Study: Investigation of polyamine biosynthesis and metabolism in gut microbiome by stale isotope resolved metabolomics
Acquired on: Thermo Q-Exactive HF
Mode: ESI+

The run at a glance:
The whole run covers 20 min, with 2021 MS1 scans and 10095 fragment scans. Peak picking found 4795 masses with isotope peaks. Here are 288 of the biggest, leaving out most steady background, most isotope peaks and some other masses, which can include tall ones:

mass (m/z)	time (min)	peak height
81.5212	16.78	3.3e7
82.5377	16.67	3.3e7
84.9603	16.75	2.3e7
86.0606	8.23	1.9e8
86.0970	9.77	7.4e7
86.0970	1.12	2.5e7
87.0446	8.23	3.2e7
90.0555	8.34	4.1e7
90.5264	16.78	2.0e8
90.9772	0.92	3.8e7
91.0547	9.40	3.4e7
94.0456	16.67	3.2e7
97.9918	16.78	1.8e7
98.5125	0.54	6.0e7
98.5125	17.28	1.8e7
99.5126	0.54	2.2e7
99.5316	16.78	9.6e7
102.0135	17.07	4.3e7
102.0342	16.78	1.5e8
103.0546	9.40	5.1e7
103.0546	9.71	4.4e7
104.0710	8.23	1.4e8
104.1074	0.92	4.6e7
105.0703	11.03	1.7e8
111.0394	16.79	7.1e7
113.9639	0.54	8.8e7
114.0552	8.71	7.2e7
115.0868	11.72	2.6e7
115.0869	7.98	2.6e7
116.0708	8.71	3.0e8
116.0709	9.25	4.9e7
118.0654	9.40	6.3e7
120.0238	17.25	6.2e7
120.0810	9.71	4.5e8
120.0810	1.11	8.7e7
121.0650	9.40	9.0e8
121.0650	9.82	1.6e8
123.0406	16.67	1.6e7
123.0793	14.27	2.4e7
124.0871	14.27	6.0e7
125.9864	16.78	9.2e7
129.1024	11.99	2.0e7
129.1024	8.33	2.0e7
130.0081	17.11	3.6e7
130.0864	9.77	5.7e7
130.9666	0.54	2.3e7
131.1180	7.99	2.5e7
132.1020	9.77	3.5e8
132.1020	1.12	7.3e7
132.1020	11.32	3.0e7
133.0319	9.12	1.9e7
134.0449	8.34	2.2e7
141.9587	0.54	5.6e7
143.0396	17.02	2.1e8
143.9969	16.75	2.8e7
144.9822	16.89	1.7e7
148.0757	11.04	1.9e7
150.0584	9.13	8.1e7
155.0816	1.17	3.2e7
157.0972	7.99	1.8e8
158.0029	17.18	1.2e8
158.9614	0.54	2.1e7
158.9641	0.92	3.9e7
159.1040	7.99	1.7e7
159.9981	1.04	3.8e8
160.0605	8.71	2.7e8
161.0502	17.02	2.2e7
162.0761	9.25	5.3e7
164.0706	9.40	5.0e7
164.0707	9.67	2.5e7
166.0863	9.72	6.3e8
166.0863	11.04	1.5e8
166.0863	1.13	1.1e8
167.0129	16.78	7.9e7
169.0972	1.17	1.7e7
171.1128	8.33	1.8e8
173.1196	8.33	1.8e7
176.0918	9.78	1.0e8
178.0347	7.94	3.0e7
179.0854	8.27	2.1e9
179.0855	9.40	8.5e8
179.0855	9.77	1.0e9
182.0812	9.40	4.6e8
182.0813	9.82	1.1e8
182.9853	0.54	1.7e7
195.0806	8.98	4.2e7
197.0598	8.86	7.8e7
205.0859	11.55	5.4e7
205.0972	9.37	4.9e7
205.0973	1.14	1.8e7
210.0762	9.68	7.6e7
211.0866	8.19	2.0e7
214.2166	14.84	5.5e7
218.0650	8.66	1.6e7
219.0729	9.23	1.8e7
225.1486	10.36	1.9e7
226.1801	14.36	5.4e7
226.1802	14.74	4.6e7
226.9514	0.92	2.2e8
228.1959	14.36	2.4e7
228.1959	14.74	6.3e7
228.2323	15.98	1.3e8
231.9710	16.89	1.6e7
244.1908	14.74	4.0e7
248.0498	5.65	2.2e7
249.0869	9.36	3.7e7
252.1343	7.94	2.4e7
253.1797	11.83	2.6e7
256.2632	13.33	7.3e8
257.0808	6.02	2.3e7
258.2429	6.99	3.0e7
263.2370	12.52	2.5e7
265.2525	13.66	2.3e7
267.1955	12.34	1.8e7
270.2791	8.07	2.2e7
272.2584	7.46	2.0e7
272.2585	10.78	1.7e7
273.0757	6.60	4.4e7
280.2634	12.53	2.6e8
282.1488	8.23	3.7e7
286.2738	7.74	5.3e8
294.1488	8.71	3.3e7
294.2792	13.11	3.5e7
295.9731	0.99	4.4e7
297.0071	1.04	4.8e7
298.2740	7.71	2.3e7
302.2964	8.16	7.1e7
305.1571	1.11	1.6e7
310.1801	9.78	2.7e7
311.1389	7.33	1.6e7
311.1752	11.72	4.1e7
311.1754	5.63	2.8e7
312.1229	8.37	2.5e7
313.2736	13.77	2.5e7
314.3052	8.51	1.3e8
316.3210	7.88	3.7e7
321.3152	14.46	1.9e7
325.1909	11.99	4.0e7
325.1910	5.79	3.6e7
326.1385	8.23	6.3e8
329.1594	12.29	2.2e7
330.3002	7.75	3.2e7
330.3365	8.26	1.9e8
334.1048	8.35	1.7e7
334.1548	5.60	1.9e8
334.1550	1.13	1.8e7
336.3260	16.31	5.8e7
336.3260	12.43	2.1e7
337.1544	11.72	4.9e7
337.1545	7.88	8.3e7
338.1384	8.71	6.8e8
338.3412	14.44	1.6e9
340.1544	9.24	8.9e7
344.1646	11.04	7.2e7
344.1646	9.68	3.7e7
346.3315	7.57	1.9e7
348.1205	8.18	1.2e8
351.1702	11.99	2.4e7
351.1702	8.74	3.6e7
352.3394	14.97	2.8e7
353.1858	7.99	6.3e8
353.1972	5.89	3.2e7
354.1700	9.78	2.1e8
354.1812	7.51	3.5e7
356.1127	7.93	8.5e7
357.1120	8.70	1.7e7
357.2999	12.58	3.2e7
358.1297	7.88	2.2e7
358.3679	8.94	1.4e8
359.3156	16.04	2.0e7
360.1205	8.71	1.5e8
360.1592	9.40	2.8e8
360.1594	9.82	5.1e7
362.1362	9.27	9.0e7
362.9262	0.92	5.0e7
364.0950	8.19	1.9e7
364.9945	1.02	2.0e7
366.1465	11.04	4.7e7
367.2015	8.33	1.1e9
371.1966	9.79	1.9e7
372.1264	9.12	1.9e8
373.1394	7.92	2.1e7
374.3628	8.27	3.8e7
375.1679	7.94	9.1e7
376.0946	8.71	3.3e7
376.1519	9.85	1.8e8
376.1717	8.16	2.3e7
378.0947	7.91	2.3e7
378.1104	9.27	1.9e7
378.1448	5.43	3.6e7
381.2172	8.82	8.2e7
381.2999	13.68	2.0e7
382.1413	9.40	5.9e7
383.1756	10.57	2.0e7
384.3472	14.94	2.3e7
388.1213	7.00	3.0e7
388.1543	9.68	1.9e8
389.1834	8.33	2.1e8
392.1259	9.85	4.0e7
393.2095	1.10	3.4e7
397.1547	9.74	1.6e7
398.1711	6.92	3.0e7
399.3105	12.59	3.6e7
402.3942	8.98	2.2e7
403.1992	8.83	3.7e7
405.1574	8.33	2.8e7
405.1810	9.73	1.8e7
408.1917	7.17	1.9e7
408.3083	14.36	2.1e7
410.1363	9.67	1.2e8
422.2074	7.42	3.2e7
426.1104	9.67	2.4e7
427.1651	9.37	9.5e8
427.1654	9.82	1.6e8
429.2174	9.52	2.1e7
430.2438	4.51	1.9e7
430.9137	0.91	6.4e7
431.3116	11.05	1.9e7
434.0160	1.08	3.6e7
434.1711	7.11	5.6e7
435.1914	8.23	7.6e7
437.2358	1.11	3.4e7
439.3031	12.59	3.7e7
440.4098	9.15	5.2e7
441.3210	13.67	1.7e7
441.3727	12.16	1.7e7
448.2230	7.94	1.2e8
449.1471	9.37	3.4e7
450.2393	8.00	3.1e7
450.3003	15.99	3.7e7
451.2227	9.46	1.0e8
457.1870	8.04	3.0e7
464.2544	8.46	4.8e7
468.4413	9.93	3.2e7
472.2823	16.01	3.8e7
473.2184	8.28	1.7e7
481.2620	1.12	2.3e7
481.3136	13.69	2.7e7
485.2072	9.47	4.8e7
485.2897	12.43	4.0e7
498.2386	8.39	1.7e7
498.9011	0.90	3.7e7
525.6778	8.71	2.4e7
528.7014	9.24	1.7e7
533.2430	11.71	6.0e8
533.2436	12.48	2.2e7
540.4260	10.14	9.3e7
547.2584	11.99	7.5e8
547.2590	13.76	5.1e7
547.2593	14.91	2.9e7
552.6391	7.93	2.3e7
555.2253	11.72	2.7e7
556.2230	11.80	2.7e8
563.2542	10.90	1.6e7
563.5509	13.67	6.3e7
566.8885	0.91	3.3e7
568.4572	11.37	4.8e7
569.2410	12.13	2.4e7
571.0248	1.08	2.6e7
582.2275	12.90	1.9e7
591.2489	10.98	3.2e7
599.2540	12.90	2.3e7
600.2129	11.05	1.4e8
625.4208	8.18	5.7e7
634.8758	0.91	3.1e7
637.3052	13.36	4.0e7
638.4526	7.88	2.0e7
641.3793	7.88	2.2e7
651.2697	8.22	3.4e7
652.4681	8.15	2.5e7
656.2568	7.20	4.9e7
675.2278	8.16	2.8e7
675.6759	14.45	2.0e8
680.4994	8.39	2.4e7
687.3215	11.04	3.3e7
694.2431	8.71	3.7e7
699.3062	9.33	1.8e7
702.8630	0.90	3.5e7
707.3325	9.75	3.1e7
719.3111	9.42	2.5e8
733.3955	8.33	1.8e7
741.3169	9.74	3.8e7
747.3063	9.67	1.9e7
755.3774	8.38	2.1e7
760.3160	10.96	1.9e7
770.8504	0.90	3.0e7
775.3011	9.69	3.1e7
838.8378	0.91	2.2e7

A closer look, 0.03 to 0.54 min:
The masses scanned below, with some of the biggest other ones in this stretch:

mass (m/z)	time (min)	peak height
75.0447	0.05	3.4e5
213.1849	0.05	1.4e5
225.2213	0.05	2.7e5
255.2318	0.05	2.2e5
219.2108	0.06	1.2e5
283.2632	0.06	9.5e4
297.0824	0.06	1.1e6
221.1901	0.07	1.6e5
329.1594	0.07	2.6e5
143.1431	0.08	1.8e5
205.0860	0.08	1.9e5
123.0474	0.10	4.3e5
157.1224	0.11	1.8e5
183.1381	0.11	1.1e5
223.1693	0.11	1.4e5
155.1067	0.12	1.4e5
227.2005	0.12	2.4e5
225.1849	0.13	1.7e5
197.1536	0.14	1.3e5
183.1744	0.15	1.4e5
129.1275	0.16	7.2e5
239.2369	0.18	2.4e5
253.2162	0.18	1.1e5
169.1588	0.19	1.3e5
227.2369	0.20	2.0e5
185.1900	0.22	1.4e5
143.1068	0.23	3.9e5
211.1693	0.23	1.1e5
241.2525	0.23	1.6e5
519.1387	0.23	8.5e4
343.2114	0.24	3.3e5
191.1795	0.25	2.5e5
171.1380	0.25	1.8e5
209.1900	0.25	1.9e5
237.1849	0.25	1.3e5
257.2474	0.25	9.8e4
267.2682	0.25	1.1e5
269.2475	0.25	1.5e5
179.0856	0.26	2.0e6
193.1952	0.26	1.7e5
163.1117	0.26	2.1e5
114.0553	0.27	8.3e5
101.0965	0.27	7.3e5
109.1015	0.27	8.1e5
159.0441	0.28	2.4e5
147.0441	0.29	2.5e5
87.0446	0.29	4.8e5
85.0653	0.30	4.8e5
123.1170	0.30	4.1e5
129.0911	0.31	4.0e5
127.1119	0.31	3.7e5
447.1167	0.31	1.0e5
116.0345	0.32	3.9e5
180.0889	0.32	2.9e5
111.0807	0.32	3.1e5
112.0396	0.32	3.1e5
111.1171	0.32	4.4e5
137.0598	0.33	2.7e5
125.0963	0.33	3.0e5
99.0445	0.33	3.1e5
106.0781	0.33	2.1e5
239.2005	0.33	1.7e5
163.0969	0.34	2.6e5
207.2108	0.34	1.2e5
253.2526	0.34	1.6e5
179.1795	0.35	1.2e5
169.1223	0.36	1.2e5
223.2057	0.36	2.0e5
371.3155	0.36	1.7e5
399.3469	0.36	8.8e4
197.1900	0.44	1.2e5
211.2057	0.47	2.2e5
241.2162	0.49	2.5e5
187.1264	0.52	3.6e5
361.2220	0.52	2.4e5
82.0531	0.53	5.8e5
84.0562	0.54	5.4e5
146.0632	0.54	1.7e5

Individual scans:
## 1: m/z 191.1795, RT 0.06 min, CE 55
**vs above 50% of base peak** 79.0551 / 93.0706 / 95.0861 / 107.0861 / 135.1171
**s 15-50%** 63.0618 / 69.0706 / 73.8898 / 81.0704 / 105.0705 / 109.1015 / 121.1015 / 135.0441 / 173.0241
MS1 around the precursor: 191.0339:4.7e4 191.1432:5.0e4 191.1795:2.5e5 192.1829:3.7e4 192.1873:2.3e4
Ion formula C14H23+; adduct and structure open. Estimated probability 1.00.
Peak assignments:
135.1171 = C10H15+ loss of C4H8
121.1015 = C9H13+ loss of C5H10
109.1015 = C8H13+ loss of C6H10
107.0861 = C8H11+ loss of C6H12
105.0705 = C8H9+ loss of C6H14
95.0861 = C7H11+ loss of C7H12
93.0706 = C7H9+ loss of C7H14
81.0704 = C6H9+ loss of C8H14
79.0551 = C6H7+ loss of C8H16
69.0706 = C5H9+ loss of C9H14

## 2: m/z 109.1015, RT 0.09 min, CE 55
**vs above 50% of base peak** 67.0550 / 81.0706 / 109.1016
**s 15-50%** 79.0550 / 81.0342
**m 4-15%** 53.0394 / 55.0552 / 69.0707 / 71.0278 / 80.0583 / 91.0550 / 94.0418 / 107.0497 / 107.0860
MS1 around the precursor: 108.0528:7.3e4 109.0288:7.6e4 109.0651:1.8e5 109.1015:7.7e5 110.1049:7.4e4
Ion formula C8H13+; adduct and structure open. Estimated probability 1.00.
Peak assignments:
109.1016 = C8H13+ (precursor)
81.0706 = C6H9+ loss of C2H4
79.0550 = C6H7+ loss of C2H6
69.0707 = C5H9+ loss of C3H4
67.0550 = C5H7+ loss of C3H6
55.0552 = C4H7+ loss of C4H6
53.0394 = C4H5+ loss of C4H8

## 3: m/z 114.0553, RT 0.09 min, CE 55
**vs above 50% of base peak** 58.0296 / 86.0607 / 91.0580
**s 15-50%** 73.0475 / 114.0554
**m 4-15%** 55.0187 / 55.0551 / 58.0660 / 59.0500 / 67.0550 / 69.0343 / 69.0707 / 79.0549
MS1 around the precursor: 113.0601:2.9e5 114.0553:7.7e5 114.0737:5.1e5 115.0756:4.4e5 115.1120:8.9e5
Ion formula C5H8NO2+; adduct and structure open. Estimated probability 0.98.
Peak assignments:
114.0554 = C5H8NO2+ (precursor)
86.0607 = C4H8NO+ loss of CO
69.0343 = C4H5O+ loss of CH3NO
59.0500 = C3H7O+ loss of C2HNO
58.0660 = C3H8N+ loss of C2O2
58.0296 = C2H4NO+ loss of C3H4O
55.0551 = C4H7+ loss of CHNO2
55.0187 = C3H3O+ loss of C2H5NO
Structure candidates, most likely first:
4-(methylamino)-4-oxobutanoic acid, CNC(=O)CCC(=O)O as [M+H-H2O]+ 0.18
N-Methylsuccinimide, CN1C(=O)CCC1=O as [M+H]+ 0.06
not listed 0.76

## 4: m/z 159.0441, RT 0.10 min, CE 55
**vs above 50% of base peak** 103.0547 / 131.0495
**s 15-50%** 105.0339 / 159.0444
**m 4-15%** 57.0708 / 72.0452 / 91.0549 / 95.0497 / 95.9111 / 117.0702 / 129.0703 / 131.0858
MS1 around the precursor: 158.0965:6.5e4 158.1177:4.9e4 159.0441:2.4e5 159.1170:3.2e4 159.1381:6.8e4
Ion formula C10H7O2+; adduct and structure open. Estimated probability 1.00.
Peak assignments:
159.0444 = C10H7O2+ (precursor)
131.0495 = C9H7O+ loss of CO
105.0339 = C7H5O+ loss of C3H2O
103.0547 = C8H7+ loss of C2O2

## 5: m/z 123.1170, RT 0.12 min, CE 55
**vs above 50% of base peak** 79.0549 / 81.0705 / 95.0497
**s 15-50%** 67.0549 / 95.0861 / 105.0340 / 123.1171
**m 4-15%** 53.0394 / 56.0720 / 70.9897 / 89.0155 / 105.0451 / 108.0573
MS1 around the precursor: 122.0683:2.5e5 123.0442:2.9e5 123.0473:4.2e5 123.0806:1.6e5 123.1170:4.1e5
Ion formula C9H15+; adduct and structure open. Estimated probability 1.00.
Peak assignments:
123.1171 = C9H15+ (precursor)
95.0861 = C7H11+ loss of C2H4
81.0705 = C6H9+ loss of C3H6
79.0549 = C6H7+ loss of C3H8
67.0549 = C5H7+ loss of C4H8
53.0394 = C4H5+ loss of C5H10

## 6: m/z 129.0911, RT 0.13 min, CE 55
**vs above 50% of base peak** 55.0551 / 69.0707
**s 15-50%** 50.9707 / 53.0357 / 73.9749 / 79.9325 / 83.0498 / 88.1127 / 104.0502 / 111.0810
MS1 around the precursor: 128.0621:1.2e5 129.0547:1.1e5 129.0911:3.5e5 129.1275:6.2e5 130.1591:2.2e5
Tentatively 5-propyloxolan-2-one, CCCC1CCC(=O)O1 (C7H12O2, [M+H]+). Estimated probability 0.52. The spectrum may be mixed.
Peak assignments:
111.0810 = C7H11O+ loss of H2O
83.0498 = C5H7O+ loss of C2H6O
69.0707 = C5H9+ loss of C2H4O2
55.0551 = C4H7+ loss of C3H6O2
Structure candidates for C7H12O2 [M+H]+, most likely first:
5-propyloxolan-2-one, CCCC1CCC(=O)O1 0.52
3-Methyl-3-butenyl acetate, C=C(C)CCOC(C)=O 0.07
4-Penten-1-yl acetate, C=CCCCOC(C)=O 0.07
not listed 0.34

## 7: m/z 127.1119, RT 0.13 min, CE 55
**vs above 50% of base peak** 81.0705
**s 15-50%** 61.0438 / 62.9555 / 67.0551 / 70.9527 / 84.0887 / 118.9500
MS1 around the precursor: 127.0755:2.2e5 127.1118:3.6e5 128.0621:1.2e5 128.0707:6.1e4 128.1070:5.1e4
Ion formula C8H15O+; adduct and structure open. Estimated probability 0.97.
Peak assignments:
81.0705 = C6H9+ loss of C2H6O
67.0551 = C5H7+ loss of C3H8O
Structure candidates for C8H14O [M+H]+, most likely first:
1-Cyclohexylethanone, CC(=O)C1CCCCC1 0.12
2-Cyclohexene-1-ethanol, OCCC1C=CCCC1 0.05
not listed 0.83

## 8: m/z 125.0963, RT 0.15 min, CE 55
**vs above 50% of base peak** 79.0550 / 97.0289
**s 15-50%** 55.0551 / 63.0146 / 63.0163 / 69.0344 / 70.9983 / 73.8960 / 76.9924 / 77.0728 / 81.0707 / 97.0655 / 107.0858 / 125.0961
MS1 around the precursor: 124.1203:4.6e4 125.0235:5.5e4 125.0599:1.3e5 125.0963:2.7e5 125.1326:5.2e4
Best ion formula, uncertain: C8H13O+. Estimated probability 0.87.
Peak assignments:
125.0961 = C8H13O+ (precursor)
107.0858 = C8H11+ loss of H2O
97.0655 = C6H9O+ loss of C2H4
81.0707 = C6H9+ loss of C2H4O
79.0550 = C6H7+ loss of C2H6O
69.0344 = C4H5O+ loss of C4H8
55.0551 = C4H7+ loss of C4H6O

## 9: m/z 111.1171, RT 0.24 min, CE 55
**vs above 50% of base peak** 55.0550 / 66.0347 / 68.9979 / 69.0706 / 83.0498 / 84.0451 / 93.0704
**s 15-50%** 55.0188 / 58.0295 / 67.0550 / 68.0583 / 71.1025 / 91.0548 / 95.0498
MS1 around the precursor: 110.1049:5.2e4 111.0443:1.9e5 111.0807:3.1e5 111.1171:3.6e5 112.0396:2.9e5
Best ion formula, uncertain: C8H15+. This ion alone may not settle the call. Some main peaks are unassigned, so the spectrum may be mixed. The spectrum may be mixed.

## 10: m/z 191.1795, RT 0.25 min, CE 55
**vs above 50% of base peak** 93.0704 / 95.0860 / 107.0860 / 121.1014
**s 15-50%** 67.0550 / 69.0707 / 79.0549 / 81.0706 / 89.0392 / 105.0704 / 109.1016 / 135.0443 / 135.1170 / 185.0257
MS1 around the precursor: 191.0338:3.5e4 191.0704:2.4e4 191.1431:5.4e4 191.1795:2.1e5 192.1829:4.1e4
Ion formula C14H23+; adduct and structure open. Estimated probability 1.00.
Peak assignments:
135.1170 = C10H15+ loss of C4H8
121.1014 = C9H13+ loss of C5H10
109.1016 = C8H13+ loss of C6H10
107.0860 = C8H11+ loss of C6H12
105.0704 = C8H9+ loss of C6H14
95.0860 = C7H11+ loss of C7H12
93.0704 = C7H9+ loss of C7H14
81.0706 = C6H9+ loss of C8H14
79.0549 = C6H7+ loss of C8H16
69.0707 = C5H9+ loss of C9H14
67.0550 = C5H7+ loss of C9H16

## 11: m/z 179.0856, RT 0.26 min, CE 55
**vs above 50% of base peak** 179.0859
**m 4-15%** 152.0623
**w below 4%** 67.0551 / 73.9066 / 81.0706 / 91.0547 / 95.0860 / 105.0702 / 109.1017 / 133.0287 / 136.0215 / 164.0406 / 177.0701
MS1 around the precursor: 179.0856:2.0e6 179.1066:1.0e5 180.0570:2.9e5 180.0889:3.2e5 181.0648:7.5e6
Ion formula C14H11+; adduct and structure open. May be an in-source fragment.

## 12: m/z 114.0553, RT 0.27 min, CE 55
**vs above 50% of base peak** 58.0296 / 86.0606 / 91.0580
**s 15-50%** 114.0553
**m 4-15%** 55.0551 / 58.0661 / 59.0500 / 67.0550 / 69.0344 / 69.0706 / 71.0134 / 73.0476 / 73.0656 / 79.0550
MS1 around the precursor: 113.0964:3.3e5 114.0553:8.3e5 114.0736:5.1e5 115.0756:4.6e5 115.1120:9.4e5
Ion formula C5H8NO2+; adduct and structure open. Estimated probability 0.98.
Peak assignments:
114.0553 = C5H8NO2+ (precursor)
86.0606 = C4H8NO+ loss of CO
71.0134 = C3H3O2+ loss of C2H5N
69.0344 = C4H5O+ loss of CH3NO
59.0500 = C3H7O+ loss of C2HNO
58.0661 = C3H8N+ loss of C2O2
58.0296 = C2H4NO+ loss of C3H4O
55.0551 = C4H7+ loss of CHNO2
Structure candidates, most likely first:
4-(methylamino)-4-oxobutanoic acid, CNC(=O)CCC(=O)O as [M+H-H2O]+ 0.18
N-Methylsuccinimide, CN1C(=O)CCC1=O as [M+H]+ 0.06
not listed 0.76

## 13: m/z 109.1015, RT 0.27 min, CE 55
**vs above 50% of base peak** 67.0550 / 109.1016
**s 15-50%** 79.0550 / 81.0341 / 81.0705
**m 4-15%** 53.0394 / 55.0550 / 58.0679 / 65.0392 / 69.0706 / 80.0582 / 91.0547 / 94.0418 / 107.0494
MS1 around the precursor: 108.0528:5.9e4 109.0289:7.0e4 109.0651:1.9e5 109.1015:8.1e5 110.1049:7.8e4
Ion formula C8H13+; adduct and structure open. Estimated probability 1.00.
Peak assignments:
109.1016 = C8H13+ (precursor)
81.0705 = C6H9+ loss of C2H4
79.0550 = C6H7+ loss of C2H6
69.0706 = C5H9+ loss of C3H4
67.0550 = C5H7+ loss of C3H6
65.0392 = C5H5+ loss of C3H8
55.0550 = C4H7+ loss of C4H6
53.0394 = C4H5+ loss of C4H8

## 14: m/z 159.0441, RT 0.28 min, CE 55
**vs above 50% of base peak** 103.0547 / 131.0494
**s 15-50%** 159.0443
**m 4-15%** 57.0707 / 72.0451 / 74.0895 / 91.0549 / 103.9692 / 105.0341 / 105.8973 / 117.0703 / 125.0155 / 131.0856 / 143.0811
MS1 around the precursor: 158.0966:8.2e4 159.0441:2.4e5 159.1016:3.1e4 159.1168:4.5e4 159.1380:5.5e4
Best ion formula, uncertain: C10H7O2+. This spectrum alone may not be enough to confirm it. Estimated probability 0.84.
Peak assignments:
159.0443 = C10H7O2+ (precursor)
131.0494 = C9H7O+ loss of CO
105.0341 = C7H5O+ loss of C3H2O
103.0547 = C8H7+ loss of C2O2
Structure candidates for C10H6O2 [M+H]+, most likely first:
1,4-Naphthoquinone, O=C1C=CC(=O)c2ccccc21 0.25
1,2-Naphthoquinone, O=C1C=Cc2ccccc2C1=O 0.15
not listed 0.60

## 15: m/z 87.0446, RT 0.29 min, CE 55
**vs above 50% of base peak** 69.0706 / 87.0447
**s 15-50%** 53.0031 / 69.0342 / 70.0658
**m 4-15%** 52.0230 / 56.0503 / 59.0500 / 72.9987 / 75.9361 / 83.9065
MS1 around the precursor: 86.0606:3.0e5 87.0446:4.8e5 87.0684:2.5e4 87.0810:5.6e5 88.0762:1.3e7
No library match. Formula: undetermined. Small ions: 69.0342 C4H5O+. The spectrum may be mixed.

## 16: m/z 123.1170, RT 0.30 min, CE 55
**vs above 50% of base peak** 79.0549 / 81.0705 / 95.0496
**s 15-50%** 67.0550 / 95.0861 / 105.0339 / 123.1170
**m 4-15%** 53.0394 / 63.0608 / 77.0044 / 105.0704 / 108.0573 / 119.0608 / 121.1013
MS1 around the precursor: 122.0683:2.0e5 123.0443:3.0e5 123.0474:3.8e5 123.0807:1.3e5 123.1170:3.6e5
Ion formula C9H15+; adduct and structure open. Estimated probability 1.00.
Peak assignments:
123.1170 = C9H15+ (precursor)
95.0861 = C7H11+ loss of C2H4
81.0705 = C6H9+ loss of C3H6
79.0549 = C6H7+ loss of C3H8
67.0550 = C5H7+ loss of C4H8
53.0394 = C4H5+ loss of C5H10

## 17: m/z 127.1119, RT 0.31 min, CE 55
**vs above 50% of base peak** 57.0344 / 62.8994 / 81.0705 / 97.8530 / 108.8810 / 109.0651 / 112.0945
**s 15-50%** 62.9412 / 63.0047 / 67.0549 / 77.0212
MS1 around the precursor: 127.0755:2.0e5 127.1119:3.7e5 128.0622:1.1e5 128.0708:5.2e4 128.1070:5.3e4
C8H15O+; most likely C8H14O as [M+H]+. No structure assigned. Some main peaks are unassigned, so the spectrum may be mixed.

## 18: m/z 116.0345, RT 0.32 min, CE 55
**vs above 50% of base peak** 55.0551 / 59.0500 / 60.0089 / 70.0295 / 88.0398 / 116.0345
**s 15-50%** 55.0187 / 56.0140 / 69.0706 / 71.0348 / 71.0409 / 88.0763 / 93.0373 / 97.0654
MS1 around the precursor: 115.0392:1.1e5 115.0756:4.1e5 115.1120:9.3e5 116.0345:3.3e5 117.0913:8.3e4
Tentatively N-Hydroxysuccinimide, O=C1CCC(=O)N1O (C4H5NO3, [M+H]+).

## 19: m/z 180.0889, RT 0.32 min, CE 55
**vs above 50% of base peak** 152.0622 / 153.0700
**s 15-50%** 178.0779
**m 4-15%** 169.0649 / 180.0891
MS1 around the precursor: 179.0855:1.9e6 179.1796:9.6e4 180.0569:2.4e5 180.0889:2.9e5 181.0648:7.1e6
Ion formula C14H11+; adduct and structure open. The selected precursor is its M+1 isotope peak. Estimated probability 0.98.

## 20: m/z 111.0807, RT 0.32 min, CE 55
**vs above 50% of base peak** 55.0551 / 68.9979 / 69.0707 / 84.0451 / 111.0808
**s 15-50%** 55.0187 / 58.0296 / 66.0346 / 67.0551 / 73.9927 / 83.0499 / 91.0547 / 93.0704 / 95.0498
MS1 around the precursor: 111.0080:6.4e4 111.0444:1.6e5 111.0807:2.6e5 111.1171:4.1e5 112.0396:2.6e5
C7H11O+; most likely C7H10O as [M+H]+. No structure assigned. The spectrum may be mixed.

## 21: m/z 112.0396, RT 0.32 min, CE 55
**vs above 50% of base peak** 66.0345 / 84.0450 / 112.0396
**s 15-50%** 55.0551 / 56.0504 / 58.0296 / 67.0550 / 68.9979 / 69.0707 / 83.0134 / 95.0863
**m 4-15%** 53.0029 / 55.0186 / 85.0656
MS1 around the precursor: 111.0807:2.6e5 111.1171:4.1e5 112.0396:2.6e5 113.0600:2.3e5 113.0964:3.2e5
C5H6NO2+; most likely C5H5NO2 as [M+H]+. No structure assigned. Estimated probability 0.79.
Peak assignments:
112.0396 = C5H6NO2+ (precursor)
84.0450 = C4H6NO+ loss of CO
83.0134 = C4H3O2+ loss of CH3N
68.9979 = C3HO2+ loss of C2H5N
66.0345 = C4H4N+ loss of CH2O2
58.0296 = C2H4NO+ loss of C3H2O
56.0504 = C3H6N+ loss of C2O2
55.0186 = C3H3O+ loss of C2H3NO
53.0029 = C3HO+ loss of C2H5NO

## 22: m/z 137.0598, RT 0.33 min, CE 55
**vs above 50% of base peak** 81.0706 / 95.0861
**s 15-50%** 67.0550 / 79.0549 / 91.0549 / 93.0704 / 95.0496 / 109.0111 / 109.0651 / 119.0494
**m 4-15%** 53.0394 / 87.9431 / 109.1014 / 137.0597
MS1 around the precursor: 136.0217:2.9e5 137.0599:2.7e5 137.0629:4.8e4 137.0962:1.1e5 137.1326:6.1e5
C8H9O2+; most likely C8H8O2 as [M+H]+. No structure assigned. Estimated probability 0.78. The spectrum may be mixed.
Peak assignments:
137.0597 = C8H9O2+ (precursor)
119.0494 = C8H7O+ loss of H2O
109.0651 = C7H9O+ loss of CO
95.0496 = C6H7O+ loss of C2H2O
93.0704 = C7H9+ loss of CO2
91.0549 = C7H7+ loss of CH2O2
81.0706 = C6H9+ loss of C2O2
79.0549 = C6H7+ loss of C2H2O2
67.0550 = C5H7+ loss of C3H2O2
53.0394 = C4H5+ loss of C4H4O2
Structure candidates for C8H8O2 [M+H]+, most likely first:
Phenylacetic acid, O=C(O)Cc1ccccc1 0.10
4-Hydroxyphenylacetaldehyde, O=CCc1ccc(O)cc1 0.04
not listed 0.86

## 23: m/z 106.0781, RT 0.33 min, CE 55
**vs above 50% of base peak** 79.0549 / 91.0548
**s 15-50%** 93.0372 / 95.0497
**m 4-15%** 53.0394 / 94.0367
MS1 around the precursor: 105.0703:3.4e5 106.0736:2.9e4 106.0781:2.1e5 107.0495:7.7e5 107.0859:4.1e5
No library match. Formula: undetermined. Small ions: 91.0548 C7H7+, 79.0549 C6H7+. Commonly read as 91.0548 (benzyl or tropylium), though other structures fit.

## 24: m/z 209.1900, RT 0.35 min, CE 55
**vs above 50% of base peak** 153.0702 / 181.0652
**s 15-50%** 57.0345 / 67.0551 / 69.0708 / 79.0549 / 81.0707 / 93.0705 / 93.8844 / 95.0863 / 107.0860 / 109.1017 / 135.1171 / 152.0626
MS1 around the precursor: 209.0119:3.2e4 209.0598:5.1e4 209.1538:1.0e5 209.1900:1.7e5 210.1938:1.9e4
C14H25O+; most likely C14H24O as [M+H]+. No structure assigned. Estimated probability 0.90. The spectrum may be mixed.
Peak assignments:
135.1171 = C10H15+ loss of C4H10O
109.1017 = C8H13+ loss of C6H12O
107.0860 = C8H11+ loss of C6H14O
95.0863 = C7H11+ loss of C7H14O
93.0705 = C7H9+ loss of C7H16O
81.0707 = C6H9+ loss of C8H16O
79.0549 = C6H7+ loss of C8H18O
69.0708 = C5H9+ loss of C9H16O
67.0551 = C5H7+ loss of C9H18O
57.0345 = C3H5O+ loss of C11H20

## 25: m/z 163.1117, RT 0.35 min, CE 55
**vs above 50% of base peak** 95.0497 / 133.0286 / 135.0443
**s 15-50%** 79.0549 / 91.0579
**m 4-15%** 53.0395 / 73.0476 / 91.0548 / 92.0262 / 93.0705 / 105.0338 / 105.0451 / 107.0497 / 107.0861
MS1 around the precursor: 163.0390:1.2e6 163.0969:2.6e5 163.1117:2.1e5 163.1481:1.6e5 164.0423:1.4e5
Best ion formula, uncertain: C11H15O+. This spectrum alone may not be enough to confirm it. The spectrum may be mixed.

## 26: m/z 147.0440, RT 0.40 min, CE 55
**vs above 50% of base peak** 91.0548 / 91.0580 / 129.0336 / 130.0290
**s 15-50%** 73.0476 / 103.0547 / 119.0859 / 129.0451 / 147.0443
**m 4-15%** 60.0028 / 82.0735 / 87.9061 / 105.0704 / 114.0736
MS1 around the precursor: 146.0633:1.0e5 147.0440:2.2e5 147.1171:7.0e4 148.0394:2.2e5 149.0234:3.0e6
Likely siloxane background ion. Estimated probability 0.95.

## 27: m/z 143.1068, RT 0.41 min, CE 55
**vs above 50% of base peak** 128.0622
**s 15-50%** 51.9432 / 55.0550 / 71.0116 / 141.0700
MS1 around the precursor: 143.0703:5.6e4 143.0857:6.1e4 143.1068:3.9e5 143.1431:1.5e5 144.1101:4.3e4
Best ion formula, uncertain: C8H15O2+. Some main peaks are unassigned, so the spectrum may be mixed.

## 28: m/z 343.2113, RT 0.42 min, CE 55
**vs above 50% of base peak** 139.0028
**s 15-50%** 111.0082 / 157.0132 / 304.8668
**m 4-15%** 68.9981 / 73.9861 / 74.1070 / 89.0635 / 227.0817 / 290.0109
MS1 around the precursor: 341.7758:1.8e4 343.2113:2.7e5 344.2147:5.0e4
C18H31O6+; most likely C18H30O6 as [M+H]+. No structure assigned. Estimated probability 0.87.
Peak assignments:
157.0132 = C6H5O5+ loss of C12H26O
111.0082 = C5H3O3+
68.9981 = C3HO2+
Structure candidates, most likely first:
tributyl (Z)-prop-1-ene-1,2,3-tricarboxylate, CCCCOC(=O)C=C(CC(=O)OCCCC)C(=O)OCCCC as [M+H]+ 0.18
Tributyl citrate, CCCCOC(=O)CC(O)(CC(=O)OCCCC)C(=O)OCCCC as [M+H-H2O]+ 0.06
tributyl cyclopropane-1,2,3-tricarboxylate, CCCCOC(=O)C1C(C(=O)OCCCC)C1C(=O)OCCCC as [M+H]+ 0.03
not listed 0.73

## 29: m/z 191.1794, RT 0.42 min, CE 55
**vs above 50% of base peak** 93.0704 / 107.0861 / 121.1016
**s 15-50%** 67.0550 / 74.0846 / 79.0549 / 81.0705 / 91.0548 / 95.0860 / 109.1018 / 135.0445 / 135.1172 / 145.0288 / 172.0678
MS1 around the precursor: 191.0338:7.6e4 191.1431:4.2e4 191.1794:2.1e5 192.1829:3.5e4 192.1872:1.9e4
Ion formula C14H23+; adduct and structure open. Estimated probability 1.00.
Peak assignments:
135.1172 = C10H15+ loss of C4H8
121.1016 = C9H13+ loss of C5H10
109.1018 = C8H13+ loss of C6H10
107.0861 = C8H11+ loss of C6H12
95.0860 = C7H11+ loss of C7H12
93.0704 = C7H9+ loss of C7H14
91.0548 = C7H7+ loss of C7H16
81.0705 = C6H9+ loss of C8H14
79.0549 = C6H7+ loss of C8H16
67.0550 = C5H7+ loss of C9H16

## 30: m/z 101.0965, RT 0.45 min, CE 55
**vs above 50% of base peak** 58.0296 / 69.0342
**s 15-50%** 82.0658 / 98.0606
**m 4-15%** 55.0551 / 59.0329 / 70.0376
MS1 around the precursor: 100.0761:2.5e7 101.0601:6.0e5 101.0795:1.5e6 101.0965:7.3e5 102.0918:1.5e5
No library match. Formula: undetermined. The spectrum may be mixed.

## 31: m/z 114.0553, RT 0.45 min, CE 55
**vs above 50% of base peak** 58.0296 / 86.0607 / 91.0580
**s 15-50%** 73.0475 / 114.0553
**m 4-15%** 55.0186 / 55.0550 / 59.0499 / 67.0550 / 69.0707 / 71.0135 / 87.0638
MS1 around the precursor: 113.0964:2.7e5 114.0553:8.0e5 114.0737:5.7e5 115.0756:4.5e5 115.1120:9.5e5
Ion formula C5H8NO2+; adduct and structure open. Estimated probability 0.98.
Peak assignments:
114.0553 = C5H8NO2+ (precursor)
86.0607 = C4H8NO+ loss of CO
71.0135 = C3H3O2+ loss of C2H5N
59.0499 = C3H7O+ loss of C2HNO
58.0296 = C2H4NO+ loss of C3H4O
55.0550 = C4H7+ loss of CHNO2
55.0186 = C3H3O+ loss of C2H5NO
Structure candidates, most likely first:
4-(methylamino)-4-oxobutanoic acid, CNC(=O)CCC(=O)O as [M+H-H2O]+ 0.18
N-Methylsuccinimide, CN1C(=O)CCC1=O as [M+H]+ 0.06
not listed 0.76

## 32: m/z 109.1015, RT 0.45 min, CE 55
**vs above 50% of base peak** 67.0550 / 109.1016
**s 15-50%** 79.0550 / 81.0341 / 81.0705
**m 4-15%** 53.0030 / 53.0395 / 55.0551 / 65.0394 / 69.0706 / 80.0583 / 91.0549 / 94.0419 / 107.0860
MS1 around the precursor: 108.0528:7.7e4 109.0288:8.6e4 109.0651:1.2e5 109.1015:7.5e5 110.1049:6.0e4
Ion formula C8H13+; adduct and structure open. May be an in-source fragment. Estimated probability 1.00.
Peak assignments:
109.1016 = C8H13+ (precursor)
81.0705 = C6H9+ loss of C2H4
79.0550 = C6H7+ loss of C2H6
69.0706 = C5H9+ loss of C3H4
67.0550 = C5H7+ loss of C3H6
65.0394 = C5H5+ loss of C3H8
55.0551 = C4H7+ loss of C4H6
53.0395 = C4H5+ loss of C4H8

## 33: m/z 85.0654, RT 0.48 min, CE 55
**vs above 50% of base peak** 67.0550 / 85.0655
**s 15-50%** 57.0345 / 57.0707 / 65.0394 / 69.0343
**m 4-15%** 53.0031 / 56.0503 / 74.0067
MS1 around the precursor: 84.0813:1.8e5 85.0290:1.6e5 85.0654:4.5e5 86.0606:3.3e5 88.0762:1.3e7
C5H9O+; most likely C5H8O as [M+H]+. No structure assigned. Estimated probability 0.76.
Peak assignments:
85.0655 = C5H9O+ (precursor)
69.0343 = C4H5O+ loss of CH4
67.0550 = C5H7+ loss of H2O
57.0707 = C4H9+ loss of CO
57.0345 = C3H5O+ loss of C2H4
Structure candidates for C5H8O [M+H]+, most likely first:
2-Pentenal, CCC=CC=O 0.32
2-methylbicyclo[1.1.0]butan-1-ol, CC1C2CC12O 0.08
Ethyl vinyl ketone, C=CC(=O)CC 0.07
pent-3-en-2-one, CC=CC(C)=O 0.06
3-Methyl-2-butenal, CC(C)=CC=O 0.06
not listed 0.41

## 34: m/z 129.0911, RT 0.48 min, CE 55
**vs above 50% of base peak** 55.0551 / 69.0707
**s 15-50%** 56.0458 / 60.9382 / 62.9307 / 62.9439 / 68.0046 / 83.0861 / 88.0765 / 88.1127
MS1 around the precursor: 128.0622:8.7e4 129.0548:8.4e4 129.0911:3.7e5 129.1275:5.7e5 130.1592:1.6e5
C7H13O2+; most likely C7H12O2 as [M+H]+. No structure assigned. Estimated probability 0.77. The spectrum may be mixed.
Peak assignments:
83.0861 = C6H11+ loss of CH2O2
69.0707 = C5H9+ loss of C2H4O2
55.0551 = C4H7+ loss of C3H6O2
Structure candidates for C7H12O2 [M+H]+, most likely first:
4-Penten-1-yl acetate, C=CCCCOC(C)=O 0.35
Methyl (Z)-3-hexenoate, CCC=CCC(=O)OC 0.07
alpha-Emgbl, CCC1(C)CCOC1=O 0.05
not listed 0.53

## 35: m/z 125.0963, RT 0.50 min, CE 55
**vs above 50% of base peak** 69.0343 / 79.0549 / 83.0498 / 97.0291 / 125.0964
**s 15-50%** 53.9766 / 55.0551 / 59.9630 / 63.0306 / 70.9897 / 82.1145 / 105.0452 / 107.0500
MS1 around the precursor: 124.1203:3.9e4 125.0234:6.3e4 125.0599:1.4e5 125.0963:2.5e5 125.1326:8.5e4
Ion formula C8H13O+; adduct and structure open. A better scan would help confirm this. The spectrum may be mixed.

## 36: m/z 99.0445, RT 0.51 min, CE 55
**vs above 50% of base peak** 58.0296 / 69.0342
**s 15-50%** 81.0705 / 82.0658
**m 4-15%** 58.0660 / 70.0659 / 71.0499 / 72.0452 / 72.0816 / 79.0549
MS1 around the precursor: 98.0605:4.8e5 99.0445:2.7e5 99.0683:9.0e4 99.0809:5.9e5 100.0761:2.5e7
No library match. Formula: undetermined. Precursor loses CH2O to 69.0342. Small ions: 71.0499 C4H7O+, 69.0342 C4H5O+. The spectrum may be mixed.

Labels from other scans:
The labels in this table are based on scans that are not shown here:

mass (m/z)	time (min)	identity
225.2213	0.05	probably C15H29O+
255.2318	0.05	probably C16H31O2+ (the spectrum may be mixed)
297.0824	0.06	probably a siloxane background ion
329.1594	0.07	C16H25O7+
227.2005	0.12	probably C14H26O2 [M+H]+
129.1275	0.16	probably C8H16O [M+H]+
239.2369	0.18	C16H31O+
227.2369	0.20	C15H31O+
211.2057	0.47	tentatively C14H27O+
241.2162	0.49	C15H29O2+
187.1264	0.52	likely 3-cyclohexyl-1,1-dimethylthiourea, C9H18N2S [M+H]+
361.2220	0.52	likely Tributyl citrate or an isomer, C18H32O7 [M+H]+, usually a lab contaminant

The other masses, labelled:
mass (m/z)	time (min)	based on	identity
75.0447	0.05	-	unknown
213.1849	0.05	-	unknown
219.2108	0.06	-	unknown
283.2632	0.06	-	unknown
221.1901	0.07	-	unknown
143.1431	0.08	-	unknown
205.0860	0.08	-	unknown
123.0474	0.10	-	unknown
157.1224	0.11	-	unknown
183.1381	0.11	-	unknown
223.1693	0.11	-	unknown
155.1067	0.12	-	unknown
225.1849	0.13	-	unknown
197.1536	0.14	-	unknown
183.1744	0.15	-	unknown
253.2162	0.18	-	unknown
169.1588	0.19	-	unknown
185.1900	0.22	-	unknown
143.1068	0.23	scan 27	tentatively C8H15O2+ (the spectrum may be mixed)
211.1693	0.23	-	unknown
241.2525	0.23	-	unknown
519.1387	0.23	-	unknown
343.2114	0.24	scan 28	probably C18H30O6 [M+H]+
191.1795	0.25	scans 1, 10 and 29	C14H23+
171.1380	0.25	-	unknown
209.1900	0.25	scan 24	probably C14H24O [M+H]+ (the spectrum may be mixed)
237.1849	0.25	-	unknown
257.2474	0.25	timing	probably [2M+H]+ of the molecule that gives 129.1275 (C8H16O)
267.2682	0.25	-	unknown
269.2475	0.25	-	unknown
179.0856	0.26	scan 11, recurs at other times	probably C14H11+ (perhaps background, or a peak's tail)
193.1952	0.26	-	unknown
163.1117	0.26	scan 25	tentatively C11H15O+ (the spectrum may be mixed)
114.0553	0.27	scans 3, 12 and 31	C5H8NO2+
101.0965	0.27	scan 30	unknown
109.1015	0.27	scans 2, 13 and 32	C8H13+
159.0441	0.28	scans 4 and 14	C10H7O2+
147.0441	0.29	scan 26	probably a siloxane background ion
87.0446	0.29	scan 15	unknown
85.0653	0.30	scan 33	probably C5H8O [M+H]+
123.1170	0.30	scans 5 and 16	C9H15+
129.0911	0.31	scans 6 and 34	tentatively 5-propyloxolan-2-one, C7H12O2 [M+H]+ (the spectrum may be mixed)
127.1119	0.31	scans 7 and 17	probably C8H14O [M+H]+ (the spectrum may be mixed)
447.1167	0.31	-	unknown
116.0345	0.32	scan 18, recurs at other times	tentatively N-Hydroxysuccinimide, C4H5NO3 [M+H]+ (perhaps background, or a peak's tail)
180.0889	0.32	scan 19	perhaps an isotope peak of C14H11+
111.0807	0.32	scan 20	probably C7H10O [M+H]+ (the spectrum may be mixed)
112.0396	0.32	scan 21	probably C5H5NO2 [M+H]+
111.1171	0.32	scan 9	tentatively C8H15+ (the spectrum may be mixed)
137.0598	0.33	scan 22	probably C8H8O2 [M+H]+ (the spectrum may be mixed)
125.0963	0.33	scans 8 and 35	tentatively C8H13O+
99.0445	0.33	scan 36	unknown
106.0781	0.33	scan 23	unknown
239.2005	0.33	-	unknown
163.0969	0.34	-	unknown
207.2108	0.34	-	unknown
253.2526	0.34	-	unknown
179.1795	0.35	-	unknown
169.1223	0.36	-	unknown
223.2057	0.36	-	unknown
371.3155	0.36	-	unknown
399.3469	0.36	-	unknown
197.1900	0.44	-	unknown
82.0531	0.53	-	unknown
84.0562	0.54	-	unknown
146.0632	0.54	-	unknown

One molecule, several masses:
- At 0.16 min, 2 masses probably come from one molecule, C8H16O: 129.1275 [M+H]+ and 257.2474 [2M+H]+.